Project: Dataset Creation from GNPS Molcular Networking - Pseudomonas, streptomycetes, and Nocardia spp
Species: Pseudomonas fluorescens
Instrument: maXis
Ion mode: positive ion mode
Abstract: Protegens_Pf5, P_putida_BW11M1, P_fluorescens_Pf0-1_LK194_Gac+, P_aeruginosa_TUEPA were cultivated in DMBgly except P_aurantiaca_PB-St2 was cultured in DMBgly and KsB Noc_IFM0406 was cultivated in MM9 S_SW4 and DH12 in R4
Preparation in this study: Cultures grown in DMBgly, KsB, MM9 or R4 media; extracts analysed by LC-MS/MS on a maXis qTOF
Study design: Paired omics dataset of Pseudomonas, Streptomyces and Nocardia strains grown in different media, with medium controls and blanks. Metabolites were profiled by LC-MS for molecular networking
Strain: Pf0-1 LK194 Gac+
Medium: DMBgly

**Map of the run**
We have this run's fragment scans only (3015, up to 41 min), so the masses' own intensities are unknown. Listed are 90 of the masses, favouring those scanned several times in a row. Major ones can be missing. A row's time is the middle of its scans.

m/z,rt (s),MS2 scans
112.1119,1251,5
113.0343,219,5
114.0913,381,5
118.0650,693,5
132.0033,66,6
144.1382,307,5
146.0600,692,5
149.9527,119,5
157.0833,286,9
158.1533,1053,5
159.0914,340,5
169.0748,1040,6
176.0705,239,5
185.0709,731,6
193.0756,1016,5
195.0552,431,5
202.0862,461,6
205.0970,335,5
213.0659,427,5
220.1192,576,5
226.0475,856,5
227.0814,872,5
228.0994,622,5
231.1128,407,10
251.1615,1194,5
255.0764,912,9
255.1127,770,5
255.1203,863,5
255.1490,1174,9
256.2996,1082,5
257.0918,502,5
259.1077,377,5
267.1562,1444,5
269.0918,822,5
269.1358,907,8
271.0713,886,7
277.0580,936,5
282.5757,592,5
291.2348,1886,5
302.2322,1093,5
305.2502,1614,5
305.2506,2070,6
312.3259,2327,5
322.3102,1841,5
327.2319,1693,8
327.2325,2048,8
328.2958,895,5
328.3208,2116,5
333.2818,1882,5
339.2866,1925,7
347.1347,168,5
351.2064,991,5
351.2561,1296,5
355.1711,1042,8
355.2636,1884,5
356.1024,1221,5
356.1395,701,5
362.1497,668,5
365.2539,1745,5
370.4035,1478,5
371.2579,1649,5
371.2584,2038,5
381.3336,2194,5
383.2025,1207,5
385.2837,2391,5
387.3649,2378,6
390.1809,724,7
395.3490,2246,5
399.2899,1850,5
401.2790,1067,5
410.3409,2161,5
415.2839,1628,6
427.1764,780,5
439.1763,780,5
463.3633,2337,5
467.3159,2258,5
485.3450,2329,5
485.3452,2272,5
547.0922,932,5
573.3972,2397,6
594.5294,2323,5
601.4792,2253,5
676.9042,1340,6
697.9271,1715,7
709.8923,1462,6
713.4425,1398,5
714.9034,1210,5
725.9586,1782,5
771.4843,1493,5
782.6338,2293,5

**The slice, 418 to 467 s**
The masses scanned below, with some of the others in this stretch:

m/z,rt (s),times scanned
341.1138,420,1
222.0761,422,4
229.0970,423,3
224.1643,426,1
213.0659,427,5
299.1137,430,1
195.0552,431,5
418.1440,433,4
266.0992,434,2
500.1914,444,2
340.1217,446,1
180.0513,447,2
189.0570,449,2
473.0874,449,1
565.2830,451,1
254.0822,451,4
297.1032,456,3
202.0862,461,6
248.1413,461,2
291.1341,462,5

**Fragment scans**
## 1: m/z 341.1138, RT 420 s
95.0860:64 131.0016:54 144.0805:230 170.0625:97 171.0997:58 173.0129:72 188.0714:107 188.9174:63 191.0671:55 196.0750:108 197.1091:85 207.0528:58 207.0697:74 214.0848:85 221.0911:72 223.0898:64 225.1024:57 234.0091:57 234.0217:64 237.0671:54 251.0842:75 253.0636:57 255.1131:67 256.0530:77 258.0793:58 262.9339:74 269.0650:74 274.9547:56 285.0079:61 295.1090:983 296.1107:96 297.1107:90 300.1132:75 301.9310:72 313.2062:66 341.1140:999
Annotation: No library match. Formula: undetermined. Mass differences fit CH2O2 to 295.1090. Low-mass fragments fit 144.0805 C10H10N+, 95.0860 C7H11+.

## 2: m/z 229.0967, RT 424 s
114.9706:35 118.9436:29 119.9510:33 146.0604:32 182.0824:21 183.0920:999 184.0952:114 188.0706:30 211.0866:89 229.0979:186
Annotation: Tentatively CC1=NC(C(=O)O)Cc2c1[nH]c1ccccc21 (C13H12N2O2, [M+H]+). Confidence 0.59.
Candidates for C13H12N2O2 [M+H]+, with the chance of each:
- CC1=NC(C(=O)O)Cc2c1[nH]c1ccccc21 59%
- not listed 41%
Peaks:
- 229.0979 C13H13N2O2+ precursor
- 211.0866 C13H11N2O+ loss of H2O
- 183.0920 C12H11N2+ loss of CH2O2

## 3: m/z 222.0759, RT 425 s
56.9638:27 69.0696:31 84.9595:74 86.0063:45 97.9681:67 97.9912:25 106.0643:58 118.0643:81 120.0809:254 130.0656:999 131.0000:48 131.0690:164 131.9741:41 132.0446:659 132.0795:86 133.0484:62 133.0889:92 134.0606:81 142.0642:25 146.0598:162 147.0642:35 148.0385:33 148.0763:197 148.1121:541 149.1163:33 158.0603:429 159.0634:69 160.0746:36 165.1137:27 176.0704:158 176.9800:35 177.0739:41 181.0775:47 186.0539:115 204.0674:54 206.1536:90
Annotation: Ion C11H12NO4+, likely [M+H]+ of C11H11NO4; structure open. Confidence 0.97.
Peaks:
- 176.0704 C10H10NO2+ loss of CH2O2
- 158.0603 C10H8NO+ loss of CH2O2 + H2O
- 148.0763 C9H10NO+ loss of C2H2O3
- 146.0598 C9H8NO+ loss of C2H4O3
- 134.0606 C8H8NO+ loss of C3H4O3
- 132.0446 C8H6NO+ loss of C3H6O3
- 130.0656 C9H8N+ loss of C2H4O4
- 120.0809 C8H10N+

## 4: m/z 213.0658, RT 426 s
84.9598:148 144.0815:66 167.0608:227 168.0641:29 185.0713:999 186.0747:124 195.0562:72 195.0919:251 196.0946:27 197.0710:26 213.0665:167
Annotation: Ion C12H9N2O2+, likely [M+H]+ of C12H8N2O2; structure open. Confidence 0.99.
Candidates for C12H8N2O2 [M+H]+, with the chance of each:
- 9H-pyrido[3,4-b]indole-3-carboxylic acid, O=C(O)c1cc2c(cn1)[nH]c1ccccc12 13%
- not listed 87%
Peaks:
- 195.0562 C12H7N2O+ loss of H2O
- 185.0713 C11H9N2O+ loss of CO
- 167.0608 C11H7N2+ loss of CH2O2

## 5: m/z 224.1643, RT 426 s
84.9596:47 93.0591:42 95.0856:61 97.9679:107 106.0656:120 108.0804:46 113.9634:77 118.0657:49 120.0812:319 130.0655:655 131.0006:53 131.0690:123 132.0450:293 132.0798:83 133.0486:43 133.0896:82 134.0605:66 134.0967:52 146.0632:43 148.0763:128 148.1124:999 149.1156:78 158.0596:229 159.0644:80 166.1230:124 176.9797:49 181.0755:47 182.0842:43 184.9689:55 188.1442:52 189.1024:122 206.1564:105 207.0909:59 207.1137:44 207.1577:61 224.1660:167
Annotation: Ion C13H22NO2+, likely [M+H]+ of C13H21NO2; structure open.

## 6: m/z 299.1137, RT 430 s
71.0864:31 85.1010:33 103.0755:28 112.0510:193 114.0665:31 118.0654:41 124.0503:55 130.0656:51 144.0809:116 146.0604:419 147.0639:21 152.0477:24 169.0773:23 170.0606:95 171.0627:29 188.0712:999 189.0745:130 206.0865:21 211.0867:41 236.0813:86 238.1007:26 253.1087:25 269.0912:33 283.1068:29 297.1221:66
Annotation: Ion C15H15N4O3+, likely [M+H]+ of C15H14N4O3; structure open. Confidence 0.84.
Candidates for C15H14N4O3 [M+H]+, with the chance of each:
- O=C(O)C(Cc1c[nH]c2ccccc12)Nc1ccnc(=O)[nH]1 20%
- not listed 80%
Peaks:
- 236.0813 C14H10N3O+ loss of CH5NO2
- 211.0867 C13H11N2O+ loss of C2H4N2O2
- 188.0712 C11H10NO2+
- 170.0606 C11H8NO+
- 146.0604 C9H8NO+
- 144.0809 C10H10N+
- 130.0656 C9H8N+
- 124.0503 C5H6N3O+
- 118.0654 C8H8N+
- 112.0510 C4H6N3O+

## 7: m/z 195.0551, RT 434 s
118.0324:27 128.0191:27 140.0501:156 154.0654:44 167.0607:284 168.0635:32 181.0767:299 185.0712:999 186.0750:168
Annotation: Comes out with scan 4, and the two masses fit one molecule, C12H8N2O2, as [M+H]+ there and [M+H-H2O]+ here. The ion is then C12H7N2O+.

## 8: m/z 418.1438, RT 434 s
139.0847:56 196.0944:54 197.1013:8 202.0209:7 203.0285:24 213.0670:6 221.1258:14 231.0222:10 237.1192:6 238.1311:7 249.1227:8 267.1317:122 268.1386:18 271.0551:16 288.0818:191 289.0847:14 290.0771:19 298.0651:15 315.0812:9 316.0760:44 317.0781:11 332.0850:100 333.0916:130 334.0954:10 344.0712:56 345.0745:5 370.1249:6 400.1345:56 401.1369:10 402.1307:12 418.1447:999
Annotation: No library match. Formula: undetermined. Mass differences fit H2O to 400.1345.

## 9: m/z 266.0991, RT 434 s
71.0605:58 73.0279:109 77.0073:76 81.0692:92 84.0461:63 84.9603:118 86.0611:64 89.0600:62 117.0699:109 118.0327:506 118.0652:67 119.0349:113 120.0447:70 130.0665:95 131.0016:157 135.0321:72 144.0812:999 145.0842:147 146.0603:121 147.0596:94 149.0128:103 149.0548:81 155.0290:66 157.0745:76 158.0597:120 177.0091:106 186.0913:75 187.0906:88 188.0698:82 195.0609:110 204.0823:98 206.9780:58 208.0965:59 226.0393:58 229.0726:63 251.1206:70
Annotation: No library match. Formula: undetermined. Low-mass fragments fit 89.0600 C4H9O2+, 73.0279 C3H5O2+, 71.0605 C3H7N2+.

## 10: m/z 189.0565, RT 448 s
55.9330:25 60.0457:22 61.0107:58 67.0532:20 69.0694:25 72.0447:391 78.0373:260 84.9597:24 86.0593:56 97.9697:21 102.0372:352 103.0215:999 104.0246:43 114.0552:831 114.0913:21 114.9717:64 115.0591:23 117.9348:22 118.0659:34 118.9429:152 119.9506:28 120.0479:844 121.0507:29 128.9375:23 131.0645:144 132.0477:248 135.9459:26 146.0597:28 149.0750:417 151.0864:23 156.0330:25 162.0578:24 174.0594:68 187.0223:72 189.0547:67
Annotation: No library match. Formula: undetermined. Low-mass fragments fit 114.0552 C5H8NO2+.

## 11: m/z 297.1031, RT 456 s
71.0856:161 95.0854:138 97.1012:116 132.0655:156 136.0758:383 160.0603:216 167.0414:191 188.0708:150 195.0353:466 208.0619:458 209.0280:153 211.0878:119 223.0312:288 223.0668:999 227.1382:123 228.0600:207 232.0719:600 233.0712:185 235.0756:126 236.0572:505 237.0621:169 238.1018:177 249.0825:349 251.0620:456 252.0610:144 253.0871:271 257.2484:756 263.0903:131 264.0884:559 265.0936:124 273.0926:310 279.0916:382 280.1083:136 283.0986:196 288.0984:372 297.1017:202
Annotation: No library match. Formula: undetermined. Mass differences fit C2H6O to 251.0620. Low-mass fragments fit 136.0758 C8H10NO+, 132.0655 C5H10NO3+, 97.1012 C7H13+, 95.0854 C7H11+, 71.0856 C5H11+.

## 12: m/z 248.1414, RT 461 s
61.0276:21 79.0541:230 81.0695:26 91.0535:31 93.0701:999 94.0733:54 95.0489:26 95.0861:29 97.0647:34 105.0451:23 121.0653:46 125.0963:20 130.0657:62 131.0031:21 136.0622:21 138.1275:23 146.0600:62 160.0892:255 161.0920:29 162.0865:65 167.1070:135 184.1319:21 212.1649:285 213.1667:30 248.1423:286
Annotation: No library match. Formula: undetermined. Mass differences fit HCl to 212.1649. Low-mass fragments fit 130.0657 C9H8N+, 93.0701 C7H9+, 79.0541 C6H7+.

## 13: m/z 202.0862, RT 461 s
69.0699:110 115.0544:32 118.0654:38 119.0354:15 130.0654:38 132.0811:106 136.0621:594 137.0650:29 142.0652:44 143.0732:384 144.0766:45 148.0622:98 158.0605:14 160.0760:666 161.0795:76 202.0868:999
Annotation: Ion formula probably C12H12NO2+. Confidence 0.51.
Peaks:
- 202.0868 C12H12NO2+ precursor
- 160.0760 C10H10NO+ loss of C2H2O
- 143.0732 C10H9N+•
- 142.0652 C10H8N+ loss of C2H4O2
- 132.0811 C9H10N+ loss of C3H2O2
- 130.0654 C9H8N+ loss of C3H4O2
- 118.0654 C8H8N+ loss of C4H4O2
- 115.0544 C9H7+ loss of C3H5NO2

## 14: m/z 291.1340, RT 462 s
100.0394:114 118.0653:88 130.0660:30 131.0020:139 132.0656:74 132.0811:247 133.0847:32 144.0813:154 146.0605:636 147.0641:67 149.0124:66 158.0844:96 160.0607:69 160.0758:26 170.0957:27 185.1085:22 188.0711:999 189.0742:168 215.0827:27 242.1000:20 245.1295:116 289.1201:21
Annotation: Ion C15H19N2O4+, likely [M+H]+ of C15H18N2O4; structure open. Confidence 0.98.
Candidates for C15H18N2O4 [M+H]+, with the chance of each:
- CC(CC(=O)O)NC(Cc1c[nH]c2ccccc12)C(=O)O 18%
- COC(=O)C(C)NC(Cc1c[nH]c2ccccc12)C(=O)O (in silico) 9%
- not listed 73%
Peaks:
- 245.1295 C14H17N2O2+ loss of CH2O2
- 188.0711 C11H10NO2+
- 160.0607 C6H10NO4+
- 146.0605 C9H8NO+
- 144.0813 C10H10N+
- 132.0811 C9H10N+
- 132.0656 C5H10NO3+
- 118.0653 C8H8N+
- 100.0394 C4H6NO2+

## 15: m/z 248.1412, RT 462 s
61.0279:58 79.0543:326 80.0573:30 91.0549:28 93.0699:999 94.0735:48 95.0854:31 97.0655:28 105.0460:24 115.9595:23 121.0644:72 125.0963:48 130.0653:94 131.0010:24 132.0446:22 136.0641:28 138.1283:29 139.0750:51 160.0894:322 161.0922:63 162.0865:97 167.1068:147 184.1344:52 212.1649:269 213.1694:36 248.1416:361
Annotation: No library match. Formula: undetermined. Mass differences fit HCl to 212.1649. Low-mass fragments fit 130.0653 C9H8N+, 93.0699 C7H9+, 79.0543 C6H7+, 61.0279 C2H5O2+.

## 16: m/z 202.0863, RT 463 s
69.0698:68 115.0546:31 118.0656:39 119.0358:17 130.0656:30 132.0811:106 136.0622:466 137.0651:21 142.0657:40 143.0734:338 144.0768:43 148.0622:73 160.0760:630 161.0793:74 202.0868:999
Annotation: Ion formula probably C12H12NO2+. Confidence 0.51.
Peaks:
- 202.0868 C12H12NO2+ precursor
- 160.0760 C10H10NO+ loss of C2H2O
- 143.0734 C10H9N+•
- 142.0657 C10H8N+ loss of C2H4O2
- 132.0811 C9H10N+ loss of C3H2O2
- 130.0656 C9H8N+ loss of C3H4O2
- 118.0656 C8H8N+ loss of C4H4O2
- 115.0546 C9H7+ loss of C3H5NO2

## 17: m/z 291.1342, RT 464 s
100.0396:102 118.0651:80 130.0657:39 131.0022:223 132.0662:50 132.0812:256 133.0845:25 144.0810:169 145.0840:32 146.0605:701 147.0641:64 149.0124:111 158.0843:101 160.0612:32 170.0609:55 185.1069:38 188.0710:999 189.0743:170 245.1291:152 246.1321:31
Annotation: Ion C15H19N2O4+, likely [M+H]+ of C15H18N2O4; structure open. Confidence 0.97.
Candidates for C15H18N2O4 [M+H]+, with the chance of each:
- CC(CC(=O)O)NC(Cc1c[nH]c2ccccc12)C(=O)O 18%
- COC(=O)C(C)NC(Cc1c[nH]c2ccccc12)C(=O)O (in silico) 9%
- not listed 73%
Peaks:
- 245.1291 C14H17N2O2+ loss of CH2O2
- 188.0710 C11H10NO2+
- 170.0609 C11H8NO+
- 158.0843 C10H10N2+•
- 146.0605 C9H8NO+
- 144.0810 C10H10N+
- 132.0812 C9H10N+
- 132.0662 C5H10NO3+
- 118.0651 C8H8N+
- 100.0396 C4H6NO2+

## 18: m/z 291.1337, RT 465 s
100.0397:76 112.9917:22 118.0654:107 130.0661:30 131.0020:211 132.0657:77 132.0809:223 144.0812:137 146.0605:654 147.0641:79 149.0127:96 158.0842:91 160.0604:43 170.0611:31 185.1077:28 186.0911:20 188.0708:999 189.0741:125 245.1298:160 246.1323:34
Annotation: Ion C15H19N2O4+, likely [M+H]+ of C15H18N2O4; structure open. Confidence 0.97.
Candidates for C15H18N2O4 [M+H]+, with the chance of each:
- CC(CC(=O)O)NC(Cc1c[nH]c2ccccc12)C(=O)O 18%
- COC(=O)C(C)NC(Cc1c[nH]c2ccccc12)C(=O)O (in silico) 9%
- not listed 73%
Peaks:
- 245.1298 C14H17N2O2+ loss of CH2O2
- 188.0708 C11H10NO2+
- 160.0604 C6H10NO4+
- 146.0605 C9H8NO+
- 144.0812 C10H10N+
- 132.0809 C9H10N+
- 132.0657 C5H10NO3+
- 118.0654 C8H8N+
- 100.0397 C4H6NO2+

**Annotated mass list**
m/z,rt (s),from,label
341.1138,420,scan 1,unlabelled
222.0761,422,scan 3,probably C11H11NO4 [M+H]+
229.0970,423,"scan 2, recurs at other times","tentatively CC1=NC(C(=O)O)Cc2c1[nH]c1ccccc21, C13H12N2O2 [M+H]+ (perhaps background, or a peak's tail)"
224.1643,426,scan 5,probably C13H21NO2 [M+H]+
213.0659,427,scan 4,probably C12H8N2O2 [M+H]+
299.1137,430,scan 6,probably C15H14N4O3 [M+H]+
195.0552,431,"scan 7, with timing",probably [M+H-H2O]+ of the molecule that gives 213.0659 (C12H8N2O2)
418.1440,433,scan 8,unlabelled
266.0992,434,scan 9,unlabelled
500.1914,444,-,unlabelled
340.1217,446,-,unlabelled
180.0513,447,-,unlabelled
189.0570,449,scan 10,unlabelled
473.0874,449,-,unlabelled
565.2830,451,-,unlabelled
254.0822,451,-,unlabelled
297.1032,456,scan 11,unlabelled
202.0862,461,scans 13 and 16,tentatively C12H12NO2+
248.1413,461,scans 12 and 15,unlabelled
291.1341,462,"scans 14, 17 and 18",probably C15H18N2O4 [M+H]+

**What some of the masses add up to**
- At 427 s, 2 masses probably come from one molecule, C12H8N2O2: 213.0659 [M+H]+ and 195.0552 [M+H-H2O]+.